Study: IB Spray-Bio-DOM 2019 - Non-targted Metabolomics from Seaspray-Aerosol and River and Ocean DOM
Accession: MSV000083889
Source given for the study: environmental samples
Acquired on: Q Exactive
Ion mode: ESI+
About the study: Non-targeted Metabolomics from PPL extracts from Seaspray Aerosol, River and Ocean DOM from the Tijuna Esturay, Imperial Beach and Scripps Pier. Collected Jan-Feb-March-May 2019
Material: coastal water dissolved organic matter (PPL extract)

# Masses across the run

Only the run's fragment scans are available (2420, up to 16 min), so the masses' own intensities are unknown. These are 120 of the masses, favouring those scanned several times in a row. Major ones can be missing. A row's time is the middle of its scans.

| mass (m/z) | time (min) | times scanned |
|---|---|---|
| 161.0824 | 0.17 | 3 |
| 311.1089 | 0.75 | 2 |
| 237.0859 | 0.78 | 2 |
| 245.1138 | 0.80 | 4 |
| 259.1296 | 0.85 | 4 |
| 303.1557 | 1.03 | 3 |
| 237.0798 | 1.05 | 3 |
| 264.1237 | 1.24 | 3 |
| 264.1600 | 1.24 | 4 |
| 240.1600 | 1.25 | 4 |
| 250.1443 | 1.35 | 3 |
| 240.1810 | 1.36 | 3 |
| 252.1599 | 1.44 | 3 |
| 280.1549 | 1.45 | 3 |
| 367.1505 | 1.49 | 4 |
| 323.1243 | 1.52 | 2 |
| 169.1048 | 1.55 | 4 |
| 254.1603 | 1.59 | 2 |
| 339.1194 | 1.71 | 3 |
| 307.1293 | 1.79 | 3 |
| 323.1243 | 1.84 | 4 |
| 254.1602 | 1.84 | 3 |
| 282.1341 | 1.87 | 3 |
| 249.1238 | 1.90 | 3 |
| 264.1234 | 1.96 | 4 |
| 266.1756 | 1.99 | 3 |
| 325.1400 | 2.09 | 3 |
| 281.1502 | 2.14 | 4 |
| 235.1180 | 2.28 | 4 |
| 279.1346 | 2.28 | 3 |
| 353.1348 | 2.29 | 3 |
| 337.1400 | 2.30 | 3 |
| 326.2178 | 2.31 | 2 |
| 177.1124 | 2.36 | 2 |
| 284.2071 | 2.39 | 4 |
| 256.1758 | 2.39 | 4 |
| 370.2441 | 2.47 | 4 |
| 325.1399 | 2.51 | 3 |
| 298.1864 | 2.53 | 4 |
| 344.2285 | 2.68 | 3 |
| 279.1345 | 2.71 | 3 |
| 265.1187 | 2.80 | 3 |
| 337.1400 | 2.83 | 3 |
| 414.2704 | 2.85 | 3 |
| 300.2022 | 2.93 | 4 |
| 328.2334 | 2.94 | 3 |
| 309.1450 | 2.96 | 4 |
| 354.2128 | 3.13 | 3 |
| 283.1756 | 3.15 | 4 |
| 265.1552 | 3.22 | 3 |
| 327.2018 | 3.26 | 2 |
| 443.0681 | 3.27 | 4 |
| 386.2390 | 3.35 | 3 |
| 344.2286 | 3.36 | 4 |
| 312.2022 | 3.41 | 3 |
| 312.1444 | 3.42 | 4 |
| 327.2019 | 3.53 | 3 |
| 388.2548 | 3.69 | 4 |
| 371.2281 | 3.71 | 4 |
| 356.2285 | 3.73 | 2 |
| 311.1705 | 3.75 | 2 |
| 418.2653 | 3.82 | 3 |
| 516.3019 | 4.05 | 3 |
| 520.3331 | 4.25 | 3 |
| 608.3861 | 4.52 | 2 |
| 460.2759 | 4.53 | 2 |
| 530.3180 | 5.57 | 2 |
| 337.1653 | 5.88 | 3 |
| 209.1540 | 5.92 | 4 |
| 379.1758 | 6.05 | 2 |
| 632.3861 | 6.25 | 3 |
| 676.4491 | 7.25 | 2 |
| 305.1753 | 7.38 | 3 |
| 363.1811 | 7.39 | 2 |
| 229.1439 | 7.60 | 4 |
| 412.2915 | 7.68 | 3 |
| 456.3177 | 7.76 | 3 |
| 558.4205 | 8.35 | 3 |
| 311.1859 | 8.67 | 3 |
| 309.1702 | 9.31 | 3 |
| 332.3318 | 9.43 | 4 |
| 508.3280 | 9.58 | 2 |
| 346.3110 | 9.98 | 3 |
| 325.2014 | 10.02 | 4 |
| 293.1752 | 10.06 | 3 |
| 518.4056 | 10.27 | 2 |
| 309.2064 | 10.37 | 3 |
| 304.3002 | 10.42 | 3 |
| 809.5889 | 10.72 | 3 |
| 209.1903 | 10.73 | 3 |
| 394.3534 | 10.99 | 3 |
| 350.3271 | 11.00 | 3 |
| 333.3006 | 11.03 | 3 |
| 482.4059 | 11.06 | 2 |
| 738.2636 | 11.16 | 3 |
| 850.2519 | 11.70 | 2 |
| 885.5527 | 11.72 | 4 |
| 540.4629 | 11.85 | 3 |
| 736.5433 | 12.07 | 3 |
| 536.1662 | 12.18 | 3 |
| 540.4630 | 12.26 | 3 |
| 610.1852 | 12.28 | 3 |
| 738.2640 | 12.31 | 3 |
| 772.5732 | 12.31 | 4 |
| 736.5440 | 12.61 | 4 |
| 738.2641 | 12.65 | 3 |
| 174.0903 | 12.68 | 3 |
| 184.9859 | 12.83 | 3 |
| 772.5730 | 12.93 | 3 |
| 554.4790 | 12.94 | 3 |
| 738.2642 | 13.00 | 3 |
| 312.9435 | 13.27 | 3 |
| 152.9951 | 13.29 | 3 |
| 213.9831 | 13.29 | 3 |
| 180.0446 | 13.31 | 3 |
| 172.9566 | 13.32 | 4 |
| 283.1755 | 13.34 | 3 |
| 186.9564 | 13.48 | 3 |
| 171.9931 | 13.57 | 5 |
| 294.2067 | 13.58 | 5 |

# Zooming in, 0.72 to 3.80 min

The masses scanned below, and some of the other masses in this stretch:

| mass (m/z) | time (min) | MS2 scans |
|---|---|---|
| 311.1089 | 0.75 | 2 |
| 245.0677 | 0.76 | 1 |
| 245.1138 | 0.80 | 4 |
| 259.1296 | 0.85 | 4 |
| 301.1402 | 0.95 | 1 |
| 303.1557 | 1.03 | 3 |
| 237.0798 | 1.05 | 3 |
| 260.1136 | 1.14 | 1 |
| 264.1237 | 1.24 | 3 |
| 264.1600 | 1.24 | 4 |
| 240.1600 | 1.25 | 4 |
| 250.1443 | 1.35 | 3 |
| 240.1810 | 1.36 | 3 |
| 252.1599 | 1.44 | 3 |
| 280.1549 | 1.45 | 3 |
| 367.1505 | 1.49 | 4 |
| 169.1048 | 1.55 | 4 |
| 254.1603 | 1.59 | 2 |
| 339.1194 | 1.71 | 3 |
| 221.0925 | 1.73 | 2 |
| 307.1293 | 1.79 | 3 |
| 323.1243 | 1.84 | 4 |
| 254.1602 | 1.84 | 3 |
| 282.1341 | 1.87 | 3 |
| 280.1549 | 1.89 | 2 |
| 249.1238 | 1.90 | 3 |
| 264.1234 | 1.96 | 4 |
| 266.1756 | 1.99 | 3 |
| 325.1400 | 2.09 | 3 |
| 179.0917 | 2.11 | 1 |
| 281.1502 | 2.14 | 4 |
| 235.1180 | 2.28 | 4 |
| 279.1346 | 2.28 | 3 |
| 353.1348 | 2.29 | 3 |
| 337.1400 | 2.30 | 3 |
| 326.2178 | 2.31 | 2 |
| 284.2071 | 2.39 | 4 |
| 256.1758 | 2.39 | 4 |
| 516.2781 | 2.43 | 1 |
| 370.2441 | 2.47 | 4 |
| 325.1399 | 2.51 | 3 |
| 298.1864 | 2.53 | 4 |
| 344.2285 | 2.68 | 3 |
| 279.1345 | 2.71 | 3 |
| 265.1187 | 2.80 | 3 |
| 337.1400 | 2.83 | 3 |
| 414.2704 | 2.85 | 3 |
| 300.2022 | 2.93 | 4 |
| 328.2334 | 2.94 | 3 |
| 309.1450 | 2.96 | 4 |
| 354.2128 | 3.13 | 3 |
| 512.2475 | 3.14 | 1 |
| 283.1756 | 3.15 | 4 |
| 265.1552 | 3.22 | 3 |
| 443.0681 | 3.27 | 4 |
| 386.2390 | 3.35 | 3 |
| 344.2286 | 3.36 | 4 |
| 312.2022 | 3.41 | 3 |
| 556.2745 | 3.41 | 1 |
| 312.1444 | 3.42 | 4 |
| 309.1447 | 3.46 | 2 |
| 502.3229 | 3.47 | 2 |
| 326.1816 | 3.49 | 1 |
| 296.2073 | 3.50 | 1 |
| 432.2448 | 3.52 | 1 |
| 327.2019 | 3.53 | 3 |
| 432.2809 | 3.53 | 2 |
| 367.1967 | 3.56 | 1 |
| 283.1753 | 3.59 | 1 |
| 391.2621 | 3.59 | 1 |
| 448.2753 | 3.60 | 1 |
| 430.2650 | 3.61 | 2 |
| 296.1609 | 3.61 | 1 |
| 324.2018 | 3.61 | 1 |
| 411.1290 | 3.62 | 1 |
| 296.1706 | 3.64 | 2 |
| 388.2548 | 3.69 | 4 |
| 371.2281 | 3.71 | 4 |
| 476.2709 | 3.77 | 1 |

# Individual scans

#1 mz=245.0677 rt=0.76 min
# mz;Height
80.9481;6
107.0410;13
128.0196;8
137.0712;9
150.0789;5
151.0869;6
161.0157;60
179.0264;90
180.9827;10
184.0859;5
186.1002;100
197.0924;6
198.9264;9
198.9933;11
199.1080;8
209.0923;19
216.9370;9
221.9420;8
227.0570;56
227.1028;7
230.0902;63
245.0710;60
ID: Precursor loses H2O to 227.0570. Low-mass fragments fit 151.0869 C8H11N2O+, 137.0712 C7H9N2O+.

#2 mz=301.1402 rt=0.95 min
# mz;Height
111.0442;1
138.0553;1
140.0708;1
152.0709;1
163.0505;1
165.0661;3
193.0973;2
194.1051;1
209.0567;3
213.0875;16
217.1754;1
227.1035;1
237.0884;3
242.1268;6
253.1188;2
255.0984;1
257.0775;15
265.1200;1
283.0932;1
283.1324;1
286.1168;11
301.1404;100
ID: Level 3: related to the [M+H]+ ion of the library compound, CCC=NC1=C(OC)C(=NCC(=O)O)CC(O)(CO)C1, with +O (+15.9949 Da). Ion C13H21N2O6+, neutral C13H20N2O6. Treat the relationship as a lead only.
Fragment ions:
  301.1404: precursor
  286.1168: C12H18N2O6+•
  257.0775: C10H13N2O6+
  255.0984: C11H15N2O5+
  242.1268: C11H18N2O4+•
  227.1035: C10H15N2O4+
  213.0875: C9H13N2O4+
  193.0973: C10H13N2O2+
  138.0553: C7H8NO2+

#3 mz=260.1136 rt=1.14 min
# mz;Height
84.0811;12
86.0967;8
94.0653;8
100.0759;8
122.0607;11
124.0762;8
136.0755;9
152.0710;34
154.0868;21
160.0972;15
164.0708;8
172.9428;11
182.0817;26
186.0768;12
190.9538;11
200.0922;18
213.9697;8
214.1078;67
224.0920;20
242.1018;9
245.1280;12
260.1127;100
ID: Ion C11H18NO6+, likely [M+H]+ of C11H17NO6; structure open. (p = 0.93).
Fragment ions:
  260.1127: precursor
  242.1018: C11H16NO5+
  224.0920: C11H14NO4+
  214.1078: C10H16NO4+
  200.0922: C9H14NO4+
  186.0768: C8H12NO4+
  182.0817: C9H12NO3+
  164.0708: C9H10NO2+
  160.0972: C7H14NO3+
  154.0868: C8H12NO2+
  152.0710: C8H10NO2+
  136.0755: C8H10NO+
  124.0762: C7H10NO+
  122.0607: C7H8NO+
  100.0759: C5H10NO+
  94.0653: C6H8N+
  86.0967: C5H12N+
  84.0811: C5H10N+

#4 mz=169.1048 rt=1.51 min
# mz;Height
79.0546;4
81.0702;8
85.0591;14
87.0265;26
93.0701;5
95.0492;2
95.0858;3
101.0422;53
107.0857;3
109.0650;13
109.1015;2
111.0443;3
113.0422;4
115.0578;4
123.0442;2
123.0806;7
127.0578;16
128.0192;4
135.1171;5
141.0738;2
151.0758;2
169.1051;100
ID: The ion is C10H17S+. (p = 1.00).
Fragment ions:
  169.1051: precursor
  135.1171: C10H15+
  127.0578: C7H11S+
  115.0578: C6H11S+
  113.0422: C6H9S+
  107.0857: C8H11+
  101.0422: C5H9S+
  95.0858: C7H11+
  93.0701: C7H9+
  87.0265: C4H7S+
  81.0702: C6H9+
  79.0546: C6H7+

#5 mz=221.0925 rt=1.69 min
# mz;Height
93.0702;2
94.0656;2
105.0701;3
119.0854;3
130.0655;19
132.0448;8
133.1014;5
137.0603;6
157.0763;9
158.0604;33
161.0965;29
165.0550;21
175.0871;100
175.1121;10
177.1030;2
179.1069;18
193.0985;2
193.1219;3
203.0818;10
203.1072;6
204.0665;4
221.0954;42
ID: Ion C11H13N2O3+, likely [M+H]+ of C11H12N2O3; structure open. (p = 0.91).
Fragment ions:
  203.0818: C11H11N2O2+
  175.0871: C10H11N2O+
  165.0550: C9H9O3+
  158.0604: C10H8NO+
  157.0763: C10H9N2+
  137.0603: C8H9O2+
  133.1014: C10H13+
  132.0448: C8H6NO+
  130.0655: C9H8N+
Candidates for C11H12N2O3 [M+H]+, with the chance of each:
  0.33 Oxindolylalanine, NC(CC1C(=O)Nc2ccccc21)C(=O)O
  0.67 something else

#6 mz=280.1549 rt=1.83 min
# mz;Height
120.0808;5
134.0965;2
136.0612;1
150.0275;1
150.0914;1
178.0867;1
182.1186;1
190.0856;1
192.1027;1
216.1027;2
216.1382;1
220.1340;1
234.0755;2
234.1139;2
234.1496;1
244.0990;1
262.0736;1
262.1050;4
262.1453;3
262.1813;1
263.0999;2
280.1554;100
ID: The ion is C15H22NO4+. (p = 0.98).
Fragment ions:
  280.1554: precursor
  234.1496: C14H20NO2+
  234.1139: C13H16NO3+
  220.1340: C13H18NO2+
  216.1382: C14H18NO+
  216.1027: C13H14NO2+
  192.1027: C11H14NO2+
  190.0856: C11H12NO2+
  182.1186: C10H16NO2+
  178.0867: C10H12NO2+
  150.0914: C9H12NO+
  136.0612: C4H10NO4+
  134.0965: C9H12N+
  120.0808: C8H10N+

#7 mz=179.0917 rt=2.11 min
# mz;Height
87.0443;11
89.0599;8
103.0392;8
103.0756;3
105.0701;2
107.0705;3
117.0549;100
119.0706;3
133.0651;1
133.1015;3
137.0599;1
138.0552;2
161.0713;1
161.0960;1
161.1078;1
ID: Ion C7H15O5+, likely [M+H]+ of C7H14O5; structure open. (p = 1.00).
Fragment ions:
  117.0549: C5H9O3+
  103.0392: C4H7O3+
  89.0599: C4H9O2+
  87.0443: C4H7O2+
Candidates for C7H14O5 [M+H]+, with the chance of each:
  0.15 2-(2-hydroxyethoxy)ethyl 2-methoxyacetate, COCC(=O)OCCOCCO
  0.85 something else

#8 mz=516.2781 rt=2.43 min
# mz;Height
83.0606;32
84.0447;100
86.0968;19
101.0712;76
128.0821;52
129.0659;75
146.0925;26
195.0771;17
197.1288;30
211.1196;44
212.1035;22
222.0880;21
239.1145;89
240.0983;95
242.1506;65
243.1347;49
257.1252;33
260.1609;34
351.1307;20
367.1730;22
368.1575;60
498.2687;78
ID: Ion C21H38N7O8+, likely [M+H]+ of C21H37N7O8; structure open. (p = 0.99).
Fragment ions:
  498.2687: C21H36N7O7+
  368.1575: C15H22N5O6+
  367.1730: C15H23N6O5+
  260.1609: C11H22N3O4+
  257.1252: C10H17N4O4+
  243.1347: C11H19N2O4+
  242.1506: C11H20N3O3+
  240.0983: C10H14N3O4+
  239.1145: C10H15N4O3+
  222.0880: C10H12N3O3+
  212.1035: C9H14N3O3+
  211.1196: C9H15N4O2+
  197.1288: C10H17N2O2+
  195.0771: C9H11N2O3+
  146.0925: C5H12N3O2+
  129.0659: C5H9N2O2+
  128.0821: C5H10N3O+
  101.0712: C4H9N2O+
  86.0968: C5H12N+
  84.0447: C4H6NO+
  83.0606: C4H7N2+
Candidates for C21H37N7O8 [M+H]+, with the chance of each:
  0.07 CC(C)CC(NC(=O)C(CCC(N)=O)NC(=O)C(CCC(N)=O)NC(=O)C(N)CCC(N)=O)C(=O)O (in silico)
  0.05 CCC(C)C(NC(=O)C(CCC(N)=O)NC(=O)C(CCC(N)=O)NC(=O)C(N)CCC(N)=O)C(=O)O (in silico)
  0.88 something else

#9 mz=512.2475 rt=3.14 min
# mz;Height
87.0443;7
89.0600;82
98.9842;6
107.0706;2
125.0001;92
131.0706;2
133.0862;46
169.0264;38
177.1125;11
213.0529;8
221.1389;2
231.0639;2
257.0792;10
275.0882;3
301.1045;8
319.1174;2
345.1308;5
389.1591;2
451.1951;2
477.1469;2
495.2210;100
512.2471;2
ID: Ion C18H43NO13P+, likely [M+NH4]+ of C18H39O13P; structure open. (p = 0.98). Likely class: Organic phosphoric acids and derivatives.
Fragment ions:
  512.2471: precursor
  495.2210: C18H40O13P+
  257.0792: C8H18O7P+
  213.0529: C6H14O6P+
  177.1125: C8H17O4+
  169.0264: C4H10O5P+
  133.0862: C6H13O3+
  125.0001: C2H6O4P+
  98.9842: H4O4P+
  89.0600: C4H9O2+
  87.0443: C4H7O2+
Candidates for C18H39O13P [M+NH4]+, with the chance of each:
  0.22 O=P(O)(O)OCCOCCOCCOCCOCCOCCOCCOCCOCCO (in silico)
  0.78 something else

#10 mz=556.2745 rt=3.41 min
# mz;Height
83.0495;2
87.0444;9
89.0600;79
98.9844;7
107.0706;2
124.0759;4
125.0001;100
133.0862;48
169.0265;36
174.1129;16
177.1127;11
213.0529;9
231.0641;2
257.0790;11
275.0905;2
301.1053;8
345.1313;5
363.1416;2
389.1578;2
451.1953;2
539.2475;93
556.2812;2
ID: Ion C20H47NO14P+, likely [M+NH4]+ of C20H43O14P; structure open. (p = 0.92).
Fragment ions:
  539.2475: C20H44O14P+
  301.1053: C10H22O8P+
  257.0790: C8H18O7P+
  213.0529: C6H14O6P+
  177.1127: C8H17O4+
  174.1129: C8H16NO3+
  169.0265: C4H10O5P+
  133.0862: C6H13O3+
  125.0001: C2H6O4P+
  98.9844: H4O4P+
  89.0600: C4H9O2+
  87.0444: C4H7O2+
Candidates for C20H43O14P [M+NH4]+, with the chance of each:
  0.14 O=P(O)(O)OCCOCCOCCOCCOCCOCCOCCOCCOCCOCCO (in silico)
  0.05 O=P(O)(OCCOCCOCCOCCOCCO)OCCOCCOCCOCCOCCO (in silico)
  0.81 something else

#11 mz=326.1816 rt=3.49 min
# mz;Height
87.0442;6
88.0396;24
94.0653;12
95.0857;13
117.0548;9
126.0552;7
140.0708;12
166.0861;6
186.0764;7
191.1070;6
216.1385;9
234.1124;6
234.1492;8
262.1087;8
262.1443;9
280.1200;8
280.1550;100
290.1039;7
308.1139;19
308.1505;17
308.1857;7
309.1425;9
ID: Tentative composition C13H28NO8+. A better scan would help confirm this.

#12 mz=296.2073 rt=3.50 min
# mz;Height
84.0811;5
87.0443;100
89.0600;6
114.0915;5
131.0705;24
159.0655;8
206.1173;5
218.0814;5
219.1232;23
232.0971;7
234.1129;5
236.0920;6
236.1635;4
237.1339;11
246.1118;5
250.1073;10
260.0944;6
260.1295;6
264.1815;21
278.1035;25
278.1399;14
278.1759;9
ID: Tentative composition C13H30NO6+. (p = 0.75).
Fragment ions:
  264.1815: C12H26NO5+
  237.1339: C10H21O6+
  219.1232: C10H19O5+
  159.0655: C7H11O4+
  131.0705: C6H11O3+
  89.0600: C4H9O2+
  87.0443: C4H7O2+

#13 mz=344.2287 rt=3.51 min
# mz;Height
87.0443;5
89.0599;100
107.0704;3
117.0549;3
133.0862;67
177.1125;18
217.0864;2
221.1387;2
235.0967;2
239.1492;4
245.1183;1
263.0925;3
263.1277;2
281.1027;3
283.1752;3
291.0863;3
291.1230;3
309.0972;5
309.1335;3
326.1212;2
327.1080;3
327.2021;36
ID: [M+NH4]+ of C14H30O8; probably heptaethylene glycol, OCCOCCOCCOCCOCCOCCOCCO or a near isomer. (p = 0.90).
Fragment ions:
  327.2021: C14H31O8+
  177.1125: C8H17O4+
  133.0862: C6H13O3+
  89.0599: C4H9O2+
  87.0443: C4H7O2+
Candidates for C14H30O8 [M+NH4]+, with the chance of each:
  0.13 heptaethylene glycol, OCCOCCOCCOCCOCCOCCOCCO
  0.87 something else

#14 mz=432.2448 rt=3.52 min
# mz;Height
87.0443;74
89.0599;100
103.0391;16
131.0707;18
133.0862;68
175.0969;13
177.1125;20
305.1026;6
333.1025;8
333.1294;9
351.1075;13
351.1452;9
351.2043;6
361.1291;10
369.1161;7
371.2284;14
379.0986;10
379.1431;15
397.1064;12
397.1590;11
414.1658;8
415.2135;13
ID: Tentative composition C17H38NO11+. (p = 0.70).
Fragment ions:
  371.2284: C16H35O9+
  177.1125: C8H17O4+
  175.0969: C8H15O4+
  133.0862: C6H13O3+
  131.0707: C6H11O3+
  103.0391: C4H7O3+
  89.0599: C4H9O2+
  87.0443: C4H7O2+
Candidates for C17H34O11 [M+NH4]+, with the chance of each:
  0.07 O=C(O)OCCOCCOCCOCCOCCOCCOCCOCCO
  0.03 O=C(O)C(O)COCCOCCOCCOCCOCCOCCOCCO
  0.90 something else

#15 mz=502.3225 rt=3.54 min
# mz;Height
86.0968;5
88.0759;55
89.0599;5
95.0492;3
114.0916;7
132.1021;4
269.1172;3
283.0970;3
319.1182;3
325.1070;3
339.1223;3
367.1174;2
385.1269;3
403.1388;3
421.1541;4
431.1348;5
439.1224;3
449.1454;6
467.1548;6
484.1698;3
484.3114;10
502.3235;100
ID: [M+H]+ of C22H47NO11, probably NCCOCCOCCOCCOCCOCCOCCOCCOCCOCCOCCO. (p = 0.71).
Fragment ions:
  502.3235: precursor
  484.3114: C22H46NO10+
  269.1172: C17H17O3+
  132.1021: C6H14NO2+
  114.0916: C6H12NO+
  95.0492: C6H7O+
  89.0599: C4H9O2+
  88.0759: C4H10NO+
  86.0968: C5H12N+
Candidates for C22H47NO11 [M+H]+, with the chance of each:
  0.71 NCCOCCOCCOCCOCCOCCOCCOCCOCCOCCOCCO
  0.29 something else

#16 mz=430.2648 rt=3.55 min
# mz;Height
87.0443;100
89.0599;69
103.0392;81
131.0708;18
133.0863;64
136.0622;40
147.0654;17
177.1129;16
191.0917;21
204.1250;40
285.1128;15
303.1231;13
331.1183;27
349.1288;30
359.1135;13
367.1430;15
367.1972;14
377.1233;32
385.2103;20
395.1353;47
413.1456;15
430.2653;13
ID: Ion C18H40NO10+, likely [M+NH4]+ of C18H36O10; structure open. A better scan would help confirm this. (p = 0.90).
Fragment ions:
  430.2653: precursor
  367.1972: C16H31O9+
  191.0917: C8H15O5+
  177.1129: C8H17O4+
  147.0654: C6H11O4+
  133.0863: C6H13O3+
  131.0708: C6H11O3+
  103.0392: C4H7O3+
  89.0599: C4H9O2+
  87.0443: C4H7O2+

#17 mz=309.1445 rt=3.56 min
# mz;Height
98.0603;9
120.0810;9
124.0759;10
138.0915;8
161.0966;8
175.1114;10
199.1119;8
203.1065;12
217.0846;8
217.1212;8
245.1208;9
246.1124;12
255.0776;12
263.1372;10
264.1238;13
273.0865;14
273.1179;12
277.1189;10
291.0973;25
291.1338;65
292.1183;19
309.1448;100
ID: Tentative composition C15H21N2O5+. (p = 0.65).
Fragment ions:
  309.1448: precursor
  292.1183: C15H18NO5+
  291.1338: C15H19N2O4+
  277.1189: C14H17N2O4+
  264.1238: C14H18NO4+
  246.1124: C14H16NO3+
  203.1065: C13H15O2+
  199.1119: C14H15O+
  175.1114: C12H15O+
  161.0966: C11H13O+
  138.0915: C8H12NO+
  124.0759: C7H10NO+
  120.0810: C8H10N+
  98.0603: C5H8NO+

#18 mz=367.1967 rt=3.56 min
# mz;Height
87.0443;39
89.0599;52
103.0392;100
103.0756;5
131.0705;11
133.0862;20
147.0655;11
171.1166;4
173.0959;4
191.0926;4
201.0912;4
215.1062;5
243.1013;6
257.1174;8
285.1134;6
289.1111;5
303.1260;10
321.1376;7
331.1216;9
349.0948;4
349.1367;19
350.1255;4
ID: The ion is C16H31O9+. (p = 0.93).
Fragment ions:
  201.0912: C13H13O2+
  191.0926: C8H15O5+
  173.0959: C12H13O+
  171.1166: C13H15+
  147.0655: C6H11O4+
  133.0862: C6H13O3+
  131.0705: C6H11O3+
  103.0756: C5H11O2+
  103.0392: C4H7O3+
  89.0599: C4H9O2+
  87.0443: C4H7O2+

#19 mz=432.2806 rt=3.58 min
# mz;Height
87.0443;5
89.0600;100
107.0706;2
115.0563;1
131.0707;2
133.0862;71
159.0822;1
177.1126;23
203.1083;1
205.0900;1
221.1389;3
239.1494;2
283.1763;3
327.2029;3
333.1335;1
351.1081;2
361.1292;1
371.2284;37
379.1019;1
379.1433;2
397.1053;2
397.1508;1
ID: [M+NH4]+ of C18H38O10, probably Nonaethylene glycol, OCCOCCOCCOCCOCCOCCOCCOCCOCCO. (p = 0.71).
Fragment ions:
  371.2284: C16H35O9+
  177.1126: C8H17O4+
  133.0862: C6H13O3+
  89.0600: C4H9O2+
  87.0443: C4H7O2+
Candidates for C18H38O10 [M+NH4]+, with the chance of each:
  0.71 Nonaethylene glycol, OCCOCCOCCOCCOCCOCCOCCOCCOCCO
  0.29 something else

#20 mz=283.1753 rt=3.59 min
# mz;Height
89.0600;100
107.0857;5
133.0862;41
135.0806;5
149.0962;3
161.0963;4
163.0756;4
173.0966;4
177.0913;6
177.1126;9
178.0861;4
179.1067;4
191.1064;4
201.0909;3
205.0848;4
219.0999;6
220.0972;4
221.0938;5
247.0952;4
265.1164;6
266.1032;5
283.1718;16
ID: Tentatively Hexaethylene glycol, OCCOCCOCCOCCOCCOCCO (C12H26O7, [M+H]+). (p = 0.68). Likely class: Organooxygen compounds.
Fragment ions:
  177.1126: C8H17O4+
  135.0806: C9H11O+
  133.0862: C6H13O3+
  107.0857: C8H11+
  89.0600: C4H9O2+
Candidates for C12H26O7 [M+H]+, with the chance of each:
  0.68 Hexaethylene glycol, OCCOCCOCCOCCOCCOCCO
  0.32 something else

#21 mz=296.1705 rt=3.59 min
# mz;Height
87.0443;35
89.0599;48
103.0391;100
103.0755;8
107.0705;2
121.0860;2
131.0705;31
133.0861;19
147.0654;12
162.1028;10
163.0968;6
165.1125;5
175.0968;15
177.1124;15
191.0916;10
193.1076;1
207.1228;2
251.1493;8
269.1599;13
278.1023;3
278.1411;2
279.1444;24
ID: Tentatively 1,4,7,10,13,16-hexaoxacyclooctadecan-2-one, O=C1COCCOCCOCCOCCOCCO1 (C12H22O7, [M+NH4]+). (p = 0.66).
Fragment ions:
  279.1444: C12H23O7+
  269.1599: C11H25O7+
  251.1493: C11H23O6+
  191.0916: C8H15O5+
  177.1124: C8H17O4+
  175.0968: C8H15O4+
  165.1125: C7H17O4+
  163.0968: C7H15O4+
  147.0654: C6H11O4+
  133.0861: C6H13O3+
  131.0705: C6H11O3+
  103.0755: C5H11O2+
  103.0391: C4H7O3+
  89.0599: C4H9O2+
  87.0443: C4H7O2+
Candidates for C12H22O7 [M+NH4]+, with the chance of each:
  0.66 1,4,7,10,13,16-hexaoxacyclooctadecan-2-one, O=C1COCCOCCOCCOCCOCCO1
  0.34 something else

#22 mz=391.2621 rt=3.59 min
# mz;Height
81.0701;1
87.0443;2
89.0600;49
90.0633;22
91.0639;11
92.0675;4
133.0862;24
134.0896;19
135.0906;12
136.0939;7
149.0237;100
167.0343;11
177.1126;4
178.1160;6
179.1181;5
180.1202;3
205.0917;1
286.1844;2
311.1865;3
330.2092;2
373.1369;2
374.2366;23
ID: Precursor loses NH3 to 374.2366. Formula candidates: C19H39N2O4S+, score 0.57. Top candidate: [M+H]+ of C19H38N2O4S. Assuming C19H39N2O4S+: assigned ions: 374.2366 C19H36NO4S+, 179.1181 C10H15N2O+, 167.0343 C8H7O4+, 149.0237 C8H5O3+.

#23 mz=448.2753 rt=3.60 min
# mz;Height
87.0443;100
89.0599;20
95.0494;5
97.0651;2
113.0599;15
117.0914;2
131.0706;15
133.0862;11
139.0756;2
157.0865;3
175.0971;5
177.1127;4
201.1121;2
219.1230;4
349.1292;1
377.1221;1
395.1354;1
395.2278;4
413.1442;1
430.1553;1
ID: Tentative composition C18H42NO11+. (p = 0.66).
Fragment ions:
  395.2278: C18H35O9+
  219.1230: C10H19O5+
  175.0971: C8H15O4+
  133.0862: C6H13O3+
  131.0706: C6H11O3+
  113.0599: C6H9O2+
  95.0494: C6H7O+
  89.0599: C4H9O2+
  87.0443: C4H7O2+

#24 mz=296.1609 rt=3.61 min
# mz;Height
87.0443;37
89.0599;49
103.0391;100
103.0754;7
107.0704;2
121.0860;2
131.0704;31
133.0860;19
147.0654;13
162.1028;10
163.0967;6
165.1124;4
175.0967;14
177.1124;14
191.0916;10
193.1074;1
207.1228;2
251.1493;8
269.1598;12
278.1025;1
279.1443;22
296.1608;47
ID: Tentative composition C14H22N3O4+. Another ion of the same compound would help confirm this. (p = 0.75).
Fragment ions:
  296.1608: precursor
  175.0967: C8H15O4+
  165.1124: C7H17O4+
  163.0967: C7H15O4+
  162.1028: C9H12N3+
  147.0654: C6H11O4+
  131.0704: C6H11O3+
  103.0754: C5H11O2+
  103.0391: C4H7O3+
  87.0443: C4H7O2+

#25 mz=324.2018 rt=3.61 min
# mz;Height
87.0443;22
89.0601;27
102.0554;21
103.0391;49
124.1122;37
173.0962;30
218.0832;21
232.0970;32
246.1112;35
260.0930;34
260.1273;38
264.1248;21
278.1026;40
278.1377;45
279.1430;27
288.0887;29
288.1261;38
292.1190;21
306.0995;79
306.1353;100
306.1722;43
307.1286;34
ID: Precursor loses C2H7N to 279.1430. Low-mass fragments fit 124.1122 C8H14N+, 103.0391 C4H7O3+, 102.0554 C4H8NO2+, 89.0601 C4H9O2+, 87.0443 C4H7O2+. Possible markers: 89.0601 (polyethylene glycol unit).

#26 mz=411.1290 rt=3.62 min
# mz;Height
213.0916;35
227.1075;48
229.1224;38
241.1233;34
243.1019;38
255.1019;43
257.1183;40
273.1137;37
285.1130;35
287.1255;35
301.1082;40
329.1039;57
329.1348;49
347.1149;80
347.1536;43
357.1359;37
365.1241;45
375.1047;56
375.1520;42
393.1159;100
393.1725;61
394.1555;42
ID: Ion C19H23O10+, likely [M+H]+ of C19H22O10; structure open. (p = 0.84).
Fragment ions:
  365.1241: C18H21O8+
  301.1082: C17H17O5+
  285.1130: C17H17O4+
  257.1183: C16H17O3+
  255.1019: C16H15O3+
  243.1019: C15H15O3+
  241.1233: C16H17O2+
  229.1224: C15H17O2+
  227.1075: C15H15O2+
  213.0916: C14H13O2+

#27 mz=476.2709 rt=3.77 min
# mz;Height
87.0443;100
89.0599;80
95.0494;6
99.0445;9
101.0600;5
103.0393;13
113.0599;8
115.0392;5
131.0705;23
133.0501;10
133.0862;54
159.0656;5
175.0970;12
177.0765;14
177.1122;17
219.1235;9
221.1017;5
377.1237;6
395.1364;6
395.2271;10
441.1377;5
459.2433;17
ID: Ion C19H42NO12+, likely [M+NH4]+ of C19H38O12; structure open. (p = 0.96).
Fragment ions:
  459.2433: C19H39O12+
  395.2271: C18H35O9+
  221.1017: C9H17O6+
  219.1235: C10H19O5+
  177.1122: C8H17O4+
  177.0765: C7H13O5+
  175.0970: C8H15O4+
  159.0656: C7H11O4+
  133.0862: C6H13O3+
  133.0501: C5H9O4+
  131.0705: C6H11O3+
  115.0392: C5H7O3+
  113.0599: C6H9O2+
  103.0393: C4H7O3+
  101.0600: C5H9O2+
  99.0445: C5H7O2+
  95.0494: C6H7O+
  89.0599: C4H9O2+
  87.0443: C4H7O2+

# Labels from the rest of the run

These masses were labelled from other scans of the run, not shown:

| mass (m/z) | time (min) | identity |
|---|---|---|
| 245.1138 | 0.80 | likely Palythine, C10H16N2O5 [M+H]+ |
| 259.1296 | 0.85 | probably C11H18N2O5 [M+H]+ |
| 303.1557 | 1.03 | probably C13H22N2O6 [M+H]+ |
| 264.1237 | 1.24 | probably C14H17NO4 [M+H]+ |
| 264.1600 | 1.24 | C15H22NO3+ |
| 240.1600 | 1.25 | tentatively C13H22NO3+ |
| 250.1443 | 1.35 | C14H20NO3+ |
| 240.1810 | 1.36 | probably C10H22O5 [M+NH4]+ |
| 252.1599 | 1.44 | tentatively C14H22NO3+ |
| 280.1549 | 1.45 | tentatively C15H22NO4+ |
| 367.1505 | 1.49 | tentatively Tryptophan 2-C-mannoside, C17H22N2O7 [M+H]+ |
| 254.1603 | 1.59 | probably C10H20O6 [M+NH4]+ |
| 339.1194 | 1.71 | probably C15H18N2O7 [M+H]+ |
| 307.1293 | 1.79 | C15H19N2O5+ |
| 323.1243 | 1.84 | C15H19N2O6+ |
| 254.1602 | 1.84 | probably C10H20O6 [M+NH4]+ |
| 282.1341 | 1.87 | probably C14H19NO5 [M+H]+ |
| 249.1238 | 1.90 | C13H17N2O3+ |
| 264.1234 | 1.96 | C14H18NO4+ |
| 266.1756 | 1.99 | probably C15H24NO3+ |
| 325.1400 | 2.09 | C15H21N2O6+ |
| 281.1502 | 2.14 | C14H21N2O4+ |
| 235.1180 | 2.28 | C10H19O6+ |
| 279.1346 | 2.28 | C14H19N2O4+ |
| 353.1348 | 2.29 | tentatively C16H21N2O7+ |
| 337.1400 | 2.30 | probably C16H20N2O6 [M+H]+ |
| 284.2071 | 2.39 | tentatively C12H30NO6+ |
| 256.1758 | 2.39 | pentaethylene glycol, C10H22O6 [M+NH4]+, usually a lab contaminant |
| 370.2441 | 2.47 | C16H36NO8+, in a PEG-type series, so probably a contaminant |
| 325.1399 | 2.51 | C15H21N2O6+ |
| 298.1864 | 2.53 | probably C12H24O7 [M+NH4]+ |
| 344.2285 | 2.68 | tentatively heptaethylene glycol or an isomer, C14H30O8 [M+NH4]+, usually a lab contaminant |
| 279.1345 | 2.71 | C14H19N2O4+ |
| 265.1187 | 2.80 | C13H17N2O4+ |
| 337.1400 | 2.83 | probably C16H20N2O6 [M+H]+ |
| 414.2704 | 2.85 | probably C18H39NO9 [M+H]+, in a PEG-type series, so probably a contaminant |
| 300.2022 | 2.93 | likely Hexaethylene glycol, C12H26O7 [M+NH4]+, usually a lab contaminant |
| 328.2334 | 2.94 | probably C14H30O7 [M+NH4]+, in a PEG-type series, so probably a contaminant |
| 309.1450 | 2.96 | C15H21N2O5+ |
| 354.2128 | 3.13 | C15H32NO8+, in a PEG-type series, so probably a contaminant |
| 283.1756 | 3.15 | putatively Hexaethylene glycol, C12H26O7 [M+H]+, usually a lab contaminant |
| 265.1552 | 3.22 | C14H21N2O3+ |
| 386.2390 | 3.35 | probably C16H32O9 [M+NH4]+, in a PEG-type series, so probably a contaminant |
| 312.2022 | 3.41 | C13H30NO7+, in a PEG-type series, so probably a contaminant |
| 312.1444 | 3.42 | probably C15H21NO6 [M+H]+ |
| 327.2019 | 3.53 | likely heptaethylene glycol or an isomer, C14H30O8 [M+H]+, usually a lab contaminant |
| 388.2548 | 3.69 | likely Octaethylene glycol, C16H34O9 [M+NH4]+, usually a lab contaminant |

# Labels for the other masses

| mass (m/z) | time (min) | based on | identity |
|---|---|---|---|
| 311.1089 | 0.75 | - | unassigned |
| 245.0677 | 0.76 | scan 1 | unassigned |
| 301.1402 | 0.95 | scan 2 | probably C13H20N2O6 [M+H]+ |
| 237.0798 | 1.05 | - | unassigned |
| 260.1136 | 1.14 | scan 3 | probably C11H17NO6 [M+H]+ |
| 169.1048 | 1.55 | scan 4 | C10H17S+ |
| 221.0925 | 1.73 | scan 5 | probably C11H12N2O3 [M+H]+ |
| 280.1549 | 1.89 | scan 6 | C15H22NO4+ |
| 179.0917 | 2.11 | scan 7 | probably C7H14O5 [M+H]+ |
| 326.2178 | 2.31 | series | likely a PEG-type polymer or detergent, one of a series 44.026 Da apart in neutral mass |
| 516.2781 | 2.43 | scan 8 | probably C21H37N7O8 [M+H]+ |
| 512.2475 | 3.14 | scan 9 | probably C18H39O13P [M+NH4]+ |
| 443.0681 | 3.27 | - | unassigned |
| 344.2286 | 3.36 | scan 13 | likely heptaethylene glycol or an isomer, C14H30O8 [M+NH4]+, usually a lab contaminant |
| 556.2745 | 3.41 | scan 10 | probably C20H43O14P [M+NH4]+ |
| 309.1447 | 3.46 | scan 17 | tentatively C15H21N2O5+ |
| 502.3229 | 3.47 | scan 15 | likely NCCOCCOCCOCCOCCOCCOCCOCCOCCOCCOCCO, C22H47NO11 [M+H]+, usually a lab contaminant |
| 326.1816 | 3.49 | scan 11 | tentatively C13H28NO8+ |
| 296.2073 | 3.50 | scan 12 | tentatively C13H30NO6+ |
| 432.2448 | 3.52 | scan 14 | tentatively C17H38NO11+ |
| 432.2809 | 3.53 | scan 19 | likely Nonaethylene glycol, C18H38O10 [M+NH4]+, usually a lab contaminant |
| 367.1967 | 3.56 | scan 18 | C16H31O9+ |
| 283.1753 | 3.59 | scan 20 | tentatively Hexaethylene glycol, C12H26O7 [M+H]+, usually a lab contaminant |
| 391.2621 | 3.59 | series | likely a PEG-type polymer or detergent, one of a series 44.026 Da apart in neutral mass |
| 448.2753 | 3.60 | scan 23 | tentatively C18H42NO11+, in a PEG-type series, so probably a contaminant |
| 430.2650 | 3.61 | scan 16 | probably C18H36O10 [M+NH4]+, in a PEG-type series, so probably a contaminant |
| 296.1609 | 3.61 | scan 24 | tentatively C14H22N3O4+ |
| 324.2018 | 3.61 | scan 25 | unassigned |
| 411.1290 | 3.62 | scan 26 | probably C19H22O10 [M+H]+ |
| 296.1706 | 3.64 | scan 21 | tentatively 1,4,7,10,13,16-hexaoxacyclooctadecan-2-one, C12H22O7 [M+NH4]+, usually a lab contaminant |
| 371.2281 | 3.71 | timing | probably [M+H]+ of the molecule that gives 388.2548 (likely Octaethylene glycol), usually a lab contaminant |
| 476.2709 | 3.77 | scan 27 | probably C19H38O12 [M+NH4]+ |

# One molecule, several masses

- At 3.69 min, 2 masses probably come from one molecule, likely Octaethylene glycol (C16H34O9), usually a lab contaminant: 388.2548 [M+NH4]+ and 371.2281 [M+H]+.